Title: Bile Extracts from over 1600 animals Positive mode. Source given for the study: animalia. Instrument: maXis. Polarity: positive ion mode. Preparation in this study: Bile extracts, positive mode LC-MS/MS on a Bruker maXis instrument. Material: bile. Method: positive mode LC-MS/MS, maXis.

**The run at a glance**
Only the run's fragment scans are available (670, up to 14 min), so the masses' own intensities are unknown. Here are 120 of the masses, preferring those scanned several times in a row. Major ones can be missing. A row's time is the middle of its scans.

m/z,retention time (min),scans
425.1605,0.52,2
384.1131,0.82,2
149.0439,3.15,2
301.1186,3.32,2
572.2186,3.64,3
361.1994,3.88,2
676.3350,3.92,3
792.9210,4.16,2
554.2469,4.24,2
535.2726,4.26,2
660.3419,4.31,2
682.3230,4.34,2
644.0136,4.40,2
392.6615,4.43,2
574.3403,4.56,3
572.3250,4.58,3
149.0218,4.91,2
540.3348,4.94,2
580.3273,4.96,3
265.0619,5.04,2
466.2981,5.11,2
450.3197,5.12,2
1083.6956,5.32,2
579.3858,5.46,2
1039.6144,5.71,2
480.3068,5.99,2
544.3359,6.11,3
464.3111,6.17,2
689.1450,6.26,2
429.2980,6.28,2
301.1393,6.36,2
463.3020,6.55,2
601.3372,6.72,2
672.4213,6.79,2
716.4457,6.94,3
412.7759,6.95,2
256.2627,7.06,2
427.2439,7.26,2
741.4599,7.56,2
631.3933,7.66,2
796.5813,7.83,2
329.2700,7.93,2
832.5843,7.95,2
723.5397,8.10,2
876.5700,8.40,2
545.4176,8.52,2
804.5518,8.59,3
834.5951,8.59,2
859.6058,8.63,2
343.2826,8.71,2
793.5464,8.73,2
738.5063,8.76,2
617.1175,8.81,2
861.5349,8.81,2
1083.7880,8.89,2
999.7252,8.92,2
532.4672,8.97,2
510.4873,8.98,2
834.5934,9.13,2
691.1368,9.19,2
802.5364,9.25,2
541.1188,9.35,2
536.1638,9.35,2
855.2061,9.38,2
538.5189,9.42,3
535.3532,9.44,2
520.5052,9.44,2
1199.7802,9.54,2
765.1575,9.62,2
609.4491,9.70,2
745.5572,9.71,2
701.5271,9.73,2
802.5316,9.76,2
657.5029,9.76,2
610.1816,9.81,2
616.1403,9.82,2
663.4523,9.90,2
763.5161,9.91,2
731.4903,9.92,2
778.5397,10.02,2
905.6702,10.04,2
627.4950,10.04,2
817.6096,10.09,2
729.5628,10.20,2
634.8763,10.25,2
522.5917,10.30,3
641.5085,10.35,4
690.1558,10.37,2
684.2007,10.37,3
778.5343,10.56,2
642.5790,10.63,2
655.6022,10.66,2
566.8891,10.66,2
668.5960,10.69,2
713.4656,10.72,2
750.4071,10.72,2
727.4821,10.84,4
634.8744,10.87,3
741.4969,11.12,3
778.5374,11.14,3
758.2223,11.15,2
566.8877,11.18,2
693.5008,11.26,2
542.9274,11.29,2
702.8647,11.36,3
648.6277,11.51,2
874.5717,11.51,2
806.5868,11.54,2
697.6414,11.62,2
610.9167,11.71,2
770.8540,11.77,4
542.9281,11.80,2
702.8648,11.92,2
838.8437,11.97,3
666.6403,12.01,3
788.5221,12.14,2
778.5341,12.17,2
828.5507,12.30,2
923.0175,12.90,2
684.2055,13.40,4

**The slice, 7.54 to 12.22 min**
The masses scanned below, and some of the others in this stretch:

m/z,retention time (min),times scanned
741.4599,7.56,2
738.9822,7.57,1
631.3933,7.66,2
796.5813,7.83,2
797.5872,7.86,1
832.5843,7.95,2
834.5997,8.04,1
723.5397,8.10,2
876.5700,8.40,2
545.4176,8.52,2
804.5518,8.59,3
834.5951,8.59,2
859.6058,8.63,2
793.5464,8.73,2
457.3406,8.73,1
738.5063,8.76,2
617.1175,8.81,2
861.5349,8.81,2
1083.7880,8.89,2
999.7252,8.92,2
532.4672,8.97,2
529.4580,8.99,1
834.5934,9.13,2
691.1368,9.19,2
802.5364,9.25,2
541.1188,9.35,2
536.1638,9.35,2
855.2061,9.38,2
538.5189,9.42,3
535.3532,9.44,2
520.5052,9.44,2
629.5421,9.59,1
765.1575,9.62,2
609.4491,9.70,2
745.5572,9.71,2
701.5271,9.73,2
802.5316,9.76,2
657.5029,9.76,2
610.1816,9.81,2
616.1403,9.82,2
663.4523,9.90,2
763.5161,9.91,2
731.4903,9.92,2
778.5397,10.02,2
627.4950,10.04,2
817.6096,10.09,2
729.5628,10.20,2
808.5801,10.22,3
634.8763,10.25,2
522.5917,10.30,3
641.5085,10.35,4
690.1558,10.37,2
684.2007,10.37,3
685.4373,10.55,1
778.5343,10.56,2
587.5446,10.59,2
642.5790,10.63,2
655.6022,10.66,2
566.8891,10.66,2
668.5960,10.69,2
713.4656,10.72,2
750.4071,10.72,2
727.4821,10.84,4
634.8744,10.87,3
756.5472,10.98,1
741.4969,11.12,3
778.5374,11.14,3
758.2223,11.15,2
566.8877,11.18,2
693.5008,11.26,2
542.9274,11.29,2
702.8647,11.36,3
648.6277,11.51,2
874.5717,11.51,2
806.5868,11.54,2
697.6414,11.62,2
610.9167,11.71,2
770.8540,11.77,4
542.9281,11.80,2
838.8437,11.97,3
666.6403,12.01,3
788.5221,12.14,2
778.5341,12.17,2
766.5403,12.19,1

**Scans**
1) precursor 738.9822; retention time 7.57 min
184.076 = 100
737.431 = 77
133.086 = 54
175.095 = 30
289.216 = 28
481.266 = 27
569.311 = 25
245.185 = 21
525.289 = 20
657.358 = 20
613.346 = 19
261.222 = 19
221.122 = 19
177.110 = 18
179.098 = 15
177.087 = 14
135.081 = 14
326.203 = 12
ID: Small ions: 135.081 C9H11O+, 133.086 C6H13O3+. Possible markers: 133.086 (polyethylene glycol unit). No confident formula. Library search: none.

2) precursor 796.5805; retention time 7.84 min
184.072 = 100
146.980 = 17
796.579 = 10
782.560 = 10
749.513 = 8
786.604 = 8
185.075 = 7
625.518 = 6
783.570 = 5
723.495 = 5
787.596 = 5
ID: C45H83NO8P+; most likely C45H82NO8P as [M+H]+. No structure assigned.
Annotated peaks: 625.518: C41H69O4+; 723.495: C41H72O8P+ loss of C4H11N; 782.560: C44H81NO8P+ loss of CH2; 796.579: C45H83NO8P+ precursor

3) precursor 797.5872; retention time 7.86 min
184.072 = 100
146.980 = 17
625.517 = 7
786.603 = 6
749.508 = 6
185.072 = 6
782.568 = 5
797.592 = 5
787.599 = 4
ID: Ion formula probably C45H83NO8P+.

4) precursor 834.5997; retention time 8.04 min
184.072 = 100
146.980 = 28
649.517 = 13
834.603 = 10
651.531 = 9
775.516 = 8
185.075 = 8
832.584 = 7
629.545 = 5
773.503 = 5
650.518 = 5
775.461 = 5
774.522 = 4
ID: [M+H]+ of PC 40:6, C48H84NO8P.
Annotated peaks: 629.545: C41H73O4+; 834.603: C48H85NO8P+ precursor

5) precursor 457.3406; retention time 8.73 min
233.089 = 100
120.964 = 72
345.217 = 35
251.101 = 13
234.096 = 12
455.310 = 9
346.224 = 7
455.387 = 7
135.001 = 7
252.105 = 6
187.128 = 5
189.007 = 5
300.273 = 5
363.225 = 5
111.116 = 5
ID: [M+Na]+ of Tris(2-ethylhexyl)phosphate (C24H51O4P); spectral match. CCCCC(CC)COP(=O)(OCC(CC)CCCC)OCC(CC)CCCC.
Annotated peaks: 233.089: C8H19NaO4P+

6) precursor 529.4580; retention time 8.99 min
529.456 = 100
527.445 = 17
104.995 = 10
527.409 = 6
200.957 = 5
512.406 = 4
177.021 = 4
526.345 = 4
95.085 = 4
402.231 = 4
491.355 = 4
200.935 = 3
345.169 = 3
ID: Ion formula probably C33H62NaO3+. Another ion of the same compound would help confirm this.

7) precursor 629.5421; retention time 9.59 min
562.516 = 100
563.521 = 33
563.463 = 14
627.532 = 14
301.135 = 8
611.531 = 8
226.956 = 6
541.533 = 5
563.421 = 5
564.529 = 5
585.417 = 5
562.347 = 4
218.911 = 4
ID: Formula candidates: C36H73N2O6+, score 0.70. The first would be C36H72N2O6 as [M+H]+. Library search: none.

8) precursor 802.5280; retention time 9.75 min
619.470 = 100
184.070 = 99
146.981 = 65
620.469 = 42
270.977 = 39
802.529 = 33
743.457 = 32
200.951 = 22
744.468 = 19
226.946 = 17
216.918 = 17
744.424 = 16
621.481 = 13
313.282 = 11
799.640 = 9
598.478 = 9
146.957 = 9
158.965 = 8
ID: Ion formula probably C44H78NNaO8P+. This scan alone may not settle the call.
Annotated peaks: 146.981: C2H5NaO4P+; 743.457: C41H69NaO8P+ loss of C3H9N; 744.468: C41H70NaO8P+•; 802.529: C44H78NNaO8P+ precursor

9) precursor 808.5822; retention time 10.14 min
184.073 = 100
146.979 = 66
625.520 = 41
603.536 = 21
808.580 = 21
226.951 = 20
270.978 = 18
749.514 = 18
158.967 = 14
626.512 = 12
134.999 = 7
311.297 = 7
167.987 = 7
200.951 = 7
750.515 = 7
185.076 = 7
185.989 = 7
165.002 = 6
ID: Likely the lipid PC 38:5 (C46H82NO8P, [M+H]+).
Annotated peaks: 158.967: CH4O7P+; 808.580: C46H83NO8P+ precursor

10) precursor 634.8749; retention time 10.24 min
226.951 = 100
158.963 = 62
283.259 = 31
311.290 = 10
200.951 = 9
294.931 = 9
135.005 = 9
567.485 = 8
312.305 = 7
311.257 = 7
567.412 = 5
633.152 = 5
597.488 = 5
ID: Reads as salt cluster ion.

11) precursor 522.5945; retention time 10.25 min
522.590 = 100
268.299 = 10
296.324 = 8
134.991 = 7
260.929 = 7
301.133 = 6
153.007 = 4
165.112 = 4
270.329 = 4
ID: Ion formula probably C36H76N+.

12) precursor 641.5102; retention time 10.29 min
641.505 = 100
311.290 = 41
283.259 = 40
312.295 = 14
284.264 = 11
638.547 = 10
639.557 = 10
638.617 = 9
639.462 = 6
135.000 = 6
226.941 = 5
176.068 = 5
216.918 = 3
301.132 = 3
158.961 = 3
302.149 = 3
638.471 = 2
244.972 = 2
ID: Reads as inorganic or metal-containing ion. This scan alone may not settle the call.

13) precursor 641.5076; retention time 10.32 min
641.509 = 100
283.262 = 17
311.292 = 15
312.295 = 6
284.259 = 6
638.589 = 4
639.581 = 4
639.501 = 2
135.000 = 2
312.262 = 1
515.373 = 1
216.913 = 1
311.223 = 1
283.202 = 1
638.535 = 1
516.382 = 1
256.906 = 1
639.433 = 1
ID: Reads as inorganic or metal-containing ion. This scan alone may not settle the call.

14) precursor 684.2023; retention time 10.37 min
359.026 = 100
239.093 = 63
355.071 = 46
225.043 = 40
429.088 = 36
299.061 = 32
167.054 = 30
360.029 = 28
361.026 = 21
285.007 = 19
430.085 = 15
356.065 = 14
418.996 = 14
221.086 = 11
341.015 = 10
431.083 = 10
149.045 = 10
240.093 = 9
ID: Reads as siloxane background ion.

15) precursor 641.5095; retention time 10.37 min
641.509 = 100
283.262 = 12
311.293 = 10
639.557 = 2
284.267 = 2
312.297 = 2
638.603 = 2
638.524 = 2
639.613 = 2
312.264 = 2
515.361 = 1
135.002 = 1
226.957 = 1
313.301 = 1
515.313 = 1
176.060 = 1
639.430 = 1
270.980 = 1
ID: Reads as inorganic or metal-containing ion. This scan alone may not settle the call.

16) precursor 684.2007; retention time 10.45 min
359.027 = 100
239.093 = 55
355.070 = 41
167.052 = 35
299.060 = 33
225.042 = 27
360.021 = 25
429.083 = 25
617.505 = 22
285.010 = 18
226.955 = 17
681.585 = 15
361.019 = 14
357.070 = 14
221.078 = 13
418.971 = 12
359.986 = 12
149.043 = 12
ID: Reads as siloxane background ion.

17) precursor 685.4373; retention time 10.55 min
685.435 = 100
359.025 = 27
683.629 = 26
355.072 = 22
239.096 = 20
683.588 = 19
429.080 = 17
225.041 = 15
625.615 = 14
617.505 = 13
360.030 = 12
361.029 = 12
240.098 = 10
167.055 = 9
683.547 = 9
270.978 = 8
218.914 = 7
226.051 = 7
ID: Reads as siloxane background ion. This scan alone may not settle the call.

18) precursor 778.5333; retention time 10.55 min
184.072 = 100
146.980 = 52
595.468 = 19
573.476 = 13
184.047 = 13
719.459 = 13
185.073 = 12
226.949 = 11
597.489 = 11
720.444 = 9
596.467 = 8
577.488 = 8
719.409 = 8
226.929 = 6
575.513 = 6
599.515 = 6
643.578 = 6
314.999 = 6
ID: C44H77NO8P+; most likely C44H76NO8P as [M+H]+. No structure assigned.
Annotated peaks: 719.459: C41H68O8P+ loss of C3H9N

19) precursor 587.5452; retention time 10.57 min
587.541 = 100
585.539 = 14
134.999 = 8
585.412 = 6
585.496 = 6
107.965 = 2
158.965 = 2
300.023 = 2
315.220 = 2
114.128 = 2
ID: Reads as inorganic or metal-containing ion. This scan alone may not settle the call.

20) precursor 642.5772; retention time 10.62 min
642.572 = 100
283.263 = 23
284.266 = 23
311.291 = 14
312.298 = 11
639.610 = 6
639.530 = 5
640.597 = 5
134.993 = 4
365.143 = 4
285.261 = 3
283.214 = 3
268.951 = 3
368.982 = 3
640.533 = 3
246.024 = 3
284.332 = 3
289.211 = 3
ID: Formula candidates: C37H76N3O5+, score 0.09. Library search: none.

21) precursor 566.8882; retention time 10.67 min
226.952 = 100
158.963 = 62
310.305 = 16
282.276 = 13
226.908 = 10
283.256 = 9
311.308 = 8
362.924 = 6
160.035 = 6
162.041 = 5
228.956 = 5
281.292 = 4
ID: Reads as salt cluster ion.

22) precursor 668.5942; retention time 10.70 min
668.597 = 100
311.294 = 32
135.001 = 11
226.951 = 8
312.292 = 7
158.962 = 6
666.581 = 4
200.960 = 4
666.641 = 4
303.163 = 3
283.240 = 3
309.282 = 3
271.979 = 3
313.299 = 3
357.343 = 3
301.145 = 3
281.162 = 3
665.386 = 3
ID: Ion formula probably C42H79NNaO3+. Another ion of the same compound would help confirm this.

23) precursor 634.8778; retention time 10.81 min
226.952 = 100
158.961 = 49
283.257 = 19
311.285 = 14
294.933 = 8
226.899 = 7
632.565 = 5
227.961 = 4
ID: Reads as salt cluster ion.

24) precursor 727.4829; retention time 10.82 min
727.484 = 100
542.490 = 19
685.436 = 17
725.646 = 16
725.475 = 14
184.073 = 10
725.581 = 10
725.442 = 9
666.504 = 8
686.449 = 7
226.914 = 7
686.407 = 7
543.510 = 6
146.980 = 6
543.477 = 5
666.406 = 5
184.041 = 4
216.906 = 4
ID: Precursor loses C3H6 to 685.436. No confident formula. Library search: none.

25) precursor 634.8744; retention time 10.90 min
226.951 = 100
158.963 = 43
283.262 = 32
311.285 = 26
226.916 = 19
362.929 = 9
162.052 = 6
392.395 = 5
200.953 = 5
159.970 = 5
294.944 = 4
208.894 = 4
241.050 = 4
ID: Reads as salt cluster ion.

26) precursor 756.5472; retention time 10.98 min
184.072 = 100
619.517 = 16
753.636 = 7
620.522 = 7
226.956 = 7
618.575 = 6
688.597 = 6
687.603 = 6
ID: PC 34:3, C42H78NO8P, [M+H]+; phosphatidylcholine by its class-specific fragments.
Annotated peaks: 618.575: C40H76NO3+; 619.517: C39H72O3P+

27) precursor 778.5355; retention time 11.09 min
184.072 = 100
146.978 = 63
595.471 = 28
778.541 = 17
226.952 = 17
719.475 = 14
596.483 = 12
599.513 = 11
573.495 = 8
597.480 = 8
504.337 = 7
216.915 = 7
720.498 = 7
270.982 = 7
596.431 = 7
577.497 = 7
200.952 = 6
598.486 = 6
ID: C44H77NO8P+; most likely C44H76NO8P as [M+H]+. No structure assigned. Class: Glycerophospholipids.
Annotated peaks: 573.495: C34H70O4P+; 595.471: C39H63O4+; 778.541: C44H77NO8P+ precursor

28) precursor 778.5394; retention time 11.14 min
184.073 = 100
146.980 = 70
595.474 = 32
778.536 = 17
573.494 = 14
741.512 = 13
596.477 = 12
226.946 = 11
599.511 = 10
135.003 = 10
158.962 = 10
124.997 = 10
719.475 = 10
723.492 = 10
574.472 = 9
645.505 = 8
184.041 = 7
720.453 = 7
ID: Ion formula probably C44H77NO8P+.
Annotated peaks: 573.494: C34H70O4P+; 720.453: C40H67NO8P+ loss of C4H10; 723.492: C41H72O8P+ loss of C3H5N; 778.536: C44H77NO8P+ precursor

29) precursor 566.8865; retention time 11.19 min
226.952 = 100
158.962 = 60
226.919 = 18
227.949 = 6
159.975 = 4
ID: Reads as salt cluster ion.

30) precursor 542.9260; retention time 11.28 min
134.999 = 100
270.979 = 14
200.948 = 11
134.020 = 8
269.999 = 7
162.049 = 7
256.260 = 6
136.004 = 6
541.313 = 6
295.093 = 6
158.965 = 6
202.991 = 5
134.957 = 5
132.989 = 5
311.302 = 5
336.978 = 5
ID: Reads as inorganic or metal-containing ion. This scan alone may not settle the call.

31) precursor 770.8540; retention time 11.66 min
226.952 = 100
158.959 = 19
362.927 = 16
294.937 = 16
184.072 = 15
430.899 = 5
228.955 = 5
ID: Reads as salt cluster ion.

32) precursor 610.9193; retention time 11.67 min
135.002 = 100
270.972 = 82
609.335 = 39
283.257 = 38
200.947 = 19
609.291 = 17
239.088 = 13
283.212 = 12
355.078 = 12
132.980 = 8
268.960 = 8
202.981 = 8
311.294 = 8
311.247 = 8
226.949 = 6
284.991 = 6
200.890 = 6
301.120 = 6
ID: Reads as inorganic or metal-containing ion. This scan alone may not settle the call.

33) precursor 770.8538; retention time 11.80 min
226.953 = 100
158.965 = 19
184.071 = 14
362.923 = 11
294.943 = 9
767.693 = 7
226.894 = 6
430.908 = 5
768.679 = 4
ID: Reads as salt cluster ion. This scan alone may not settle the call.

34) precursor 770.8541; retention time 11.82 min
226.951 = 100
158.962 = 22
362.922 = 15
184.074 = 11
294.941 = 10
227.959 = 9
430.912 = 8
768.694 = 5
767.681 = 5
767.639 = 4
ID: Reads as salt cluster ion.

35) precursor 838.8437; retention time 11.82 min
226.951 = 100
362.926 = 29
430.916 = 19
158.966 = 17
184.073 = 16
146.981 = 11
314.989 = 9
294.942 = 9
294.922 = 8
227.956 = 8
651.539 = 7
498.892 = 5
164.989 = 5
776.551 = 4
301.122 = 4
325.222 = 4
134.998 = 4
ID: Reads as salt cluster ion.

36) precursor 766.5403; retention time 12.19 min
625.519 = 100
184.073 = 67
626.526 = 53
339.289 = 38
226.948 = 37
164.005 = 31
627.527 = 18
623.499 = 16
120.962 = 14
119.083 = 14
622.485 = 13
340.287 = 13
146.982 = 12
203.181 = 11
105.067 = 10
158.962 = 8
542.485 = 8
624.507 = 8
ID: Ion formula probably C43H77NO8P+. Class: Glycerophospholipids.
Annotated peaks: 339.289: C21H39O3+; 624.507: C37H71NO4P+; 625.519: C41H69O4+; 626.526: C37H73NO4P+

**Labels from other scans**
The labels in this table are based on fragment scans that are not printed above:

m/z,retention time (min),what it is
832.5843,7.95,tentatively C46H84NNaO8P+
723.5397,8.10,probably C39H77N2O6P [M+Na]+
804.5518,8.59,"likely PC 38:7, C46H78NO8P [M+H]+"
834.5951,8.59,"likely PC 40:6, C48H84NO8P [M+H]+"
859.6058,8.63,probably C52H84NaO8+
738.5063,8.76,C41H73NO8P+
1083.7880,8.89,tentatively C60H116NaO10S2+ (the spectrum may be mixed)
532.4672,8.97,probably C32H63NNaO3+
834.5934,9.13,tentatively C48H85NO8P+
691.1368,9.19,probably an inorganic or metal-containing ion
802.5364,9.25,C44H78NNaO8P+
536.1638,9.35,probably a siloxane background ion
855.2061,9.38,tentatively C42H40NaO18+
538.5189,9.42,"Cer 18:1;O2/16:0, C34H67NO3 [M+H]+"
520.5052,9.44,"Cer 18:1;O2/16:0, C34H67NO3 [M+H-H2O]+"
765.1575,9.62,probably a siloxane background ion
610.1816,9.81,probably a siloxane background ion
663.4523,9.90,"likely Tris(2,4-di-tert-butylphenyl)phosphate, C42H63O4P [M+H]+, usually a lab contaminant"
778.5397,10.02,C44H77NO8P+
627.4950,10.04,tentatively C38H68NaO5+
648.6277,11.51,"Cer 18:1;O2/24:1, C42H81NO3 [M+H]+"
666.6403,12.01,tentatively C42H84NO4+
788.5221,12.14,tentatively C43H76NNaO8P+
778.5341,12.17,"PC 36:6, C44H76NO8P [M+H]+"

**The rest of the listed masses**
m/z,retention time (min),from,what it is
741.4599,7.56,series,"probably a PEG-type polymer or detergent, in a series with steps of C2H4O"
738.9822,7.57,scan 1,unassigned
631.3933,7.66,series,"probably a PEG-type polymer or detergent, in a series with steps of C2H4O"
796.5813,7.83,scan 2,probably C45H82NO8P [M+H]+
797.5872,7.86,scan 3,perhaps an isotope peak of C45H83NO8P+
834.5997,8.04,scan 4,"PC 40:6, C48H84NO8P [M+H]+"
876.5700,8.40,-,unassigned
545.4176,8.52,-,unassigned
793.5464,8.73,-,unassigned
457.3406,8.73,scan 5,"putatively Tris(2-ethylhexyl)phosphate, C24H51O4P [M+Na]+, usually a lab contaminant"
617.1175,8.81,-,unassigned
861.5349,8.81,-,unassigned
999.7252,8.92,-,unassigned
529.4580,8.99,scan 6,tentatively C33H62NaO3+
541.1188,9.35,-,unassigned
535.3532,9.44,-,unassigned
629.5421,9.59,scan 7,unassigned
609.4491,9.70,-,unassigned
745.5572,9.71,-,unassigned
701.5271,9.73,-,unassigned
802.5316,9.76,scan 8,tentatively C44H78NNaO8P+
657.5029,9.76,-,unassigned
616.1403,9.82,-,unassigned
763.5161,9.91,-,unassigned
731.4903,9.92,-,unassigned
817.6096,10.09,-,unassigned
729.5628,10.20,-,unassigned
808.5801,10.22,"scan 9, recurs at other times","likely PC 38:5, C46H82NO8P [M+H]+ (perhaps background, or a peak's tail)"
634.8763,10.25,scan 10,probably a salt cluster ion
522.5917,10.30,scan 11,tentatively C36H76N+
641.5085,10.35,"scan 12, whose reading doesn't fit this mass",unassigned
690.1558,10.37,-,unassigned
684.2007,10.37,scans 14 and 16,probably a siloxane background ion
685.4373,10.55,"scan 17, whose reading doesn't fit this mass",unassigned
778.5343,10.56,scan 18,probably C44H76NO8P [M+H]+
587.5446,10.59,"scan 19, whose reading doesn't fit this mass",unassigned
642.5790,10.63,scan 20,unassigned
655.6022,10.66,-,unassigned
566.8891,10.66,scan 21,probably a salt cluster ion
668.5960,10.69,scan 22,tentatively C42H79NNaO3+
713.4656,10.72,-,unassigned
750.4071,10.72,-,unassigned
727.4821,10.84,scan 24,unassigned
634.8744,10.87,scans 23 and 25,probably a salt cluster ion
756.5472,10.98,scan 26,"PC 34:3, C42H78NO8P [M+H]+"
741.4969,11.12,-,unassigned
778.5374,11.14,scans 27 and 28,probably C44H76NO8P [M+H]+
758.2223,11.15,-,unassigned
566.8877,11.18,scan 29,probably a salt cluster ion
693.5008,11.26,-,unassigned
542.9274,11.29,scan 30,probably an inorganic or metal-containing ion
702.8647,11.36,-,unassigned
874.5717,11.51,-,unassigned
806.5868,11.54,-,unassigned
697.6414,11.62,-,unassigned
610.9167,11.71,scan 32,probably an inorganic or metal-containing ion
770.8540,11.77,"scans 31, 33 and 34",probably a salt cluster ion
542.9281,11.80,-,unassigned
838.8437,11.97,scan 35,probably a salt cluster ion
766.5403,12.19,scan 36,tentatively C43H77NO8P+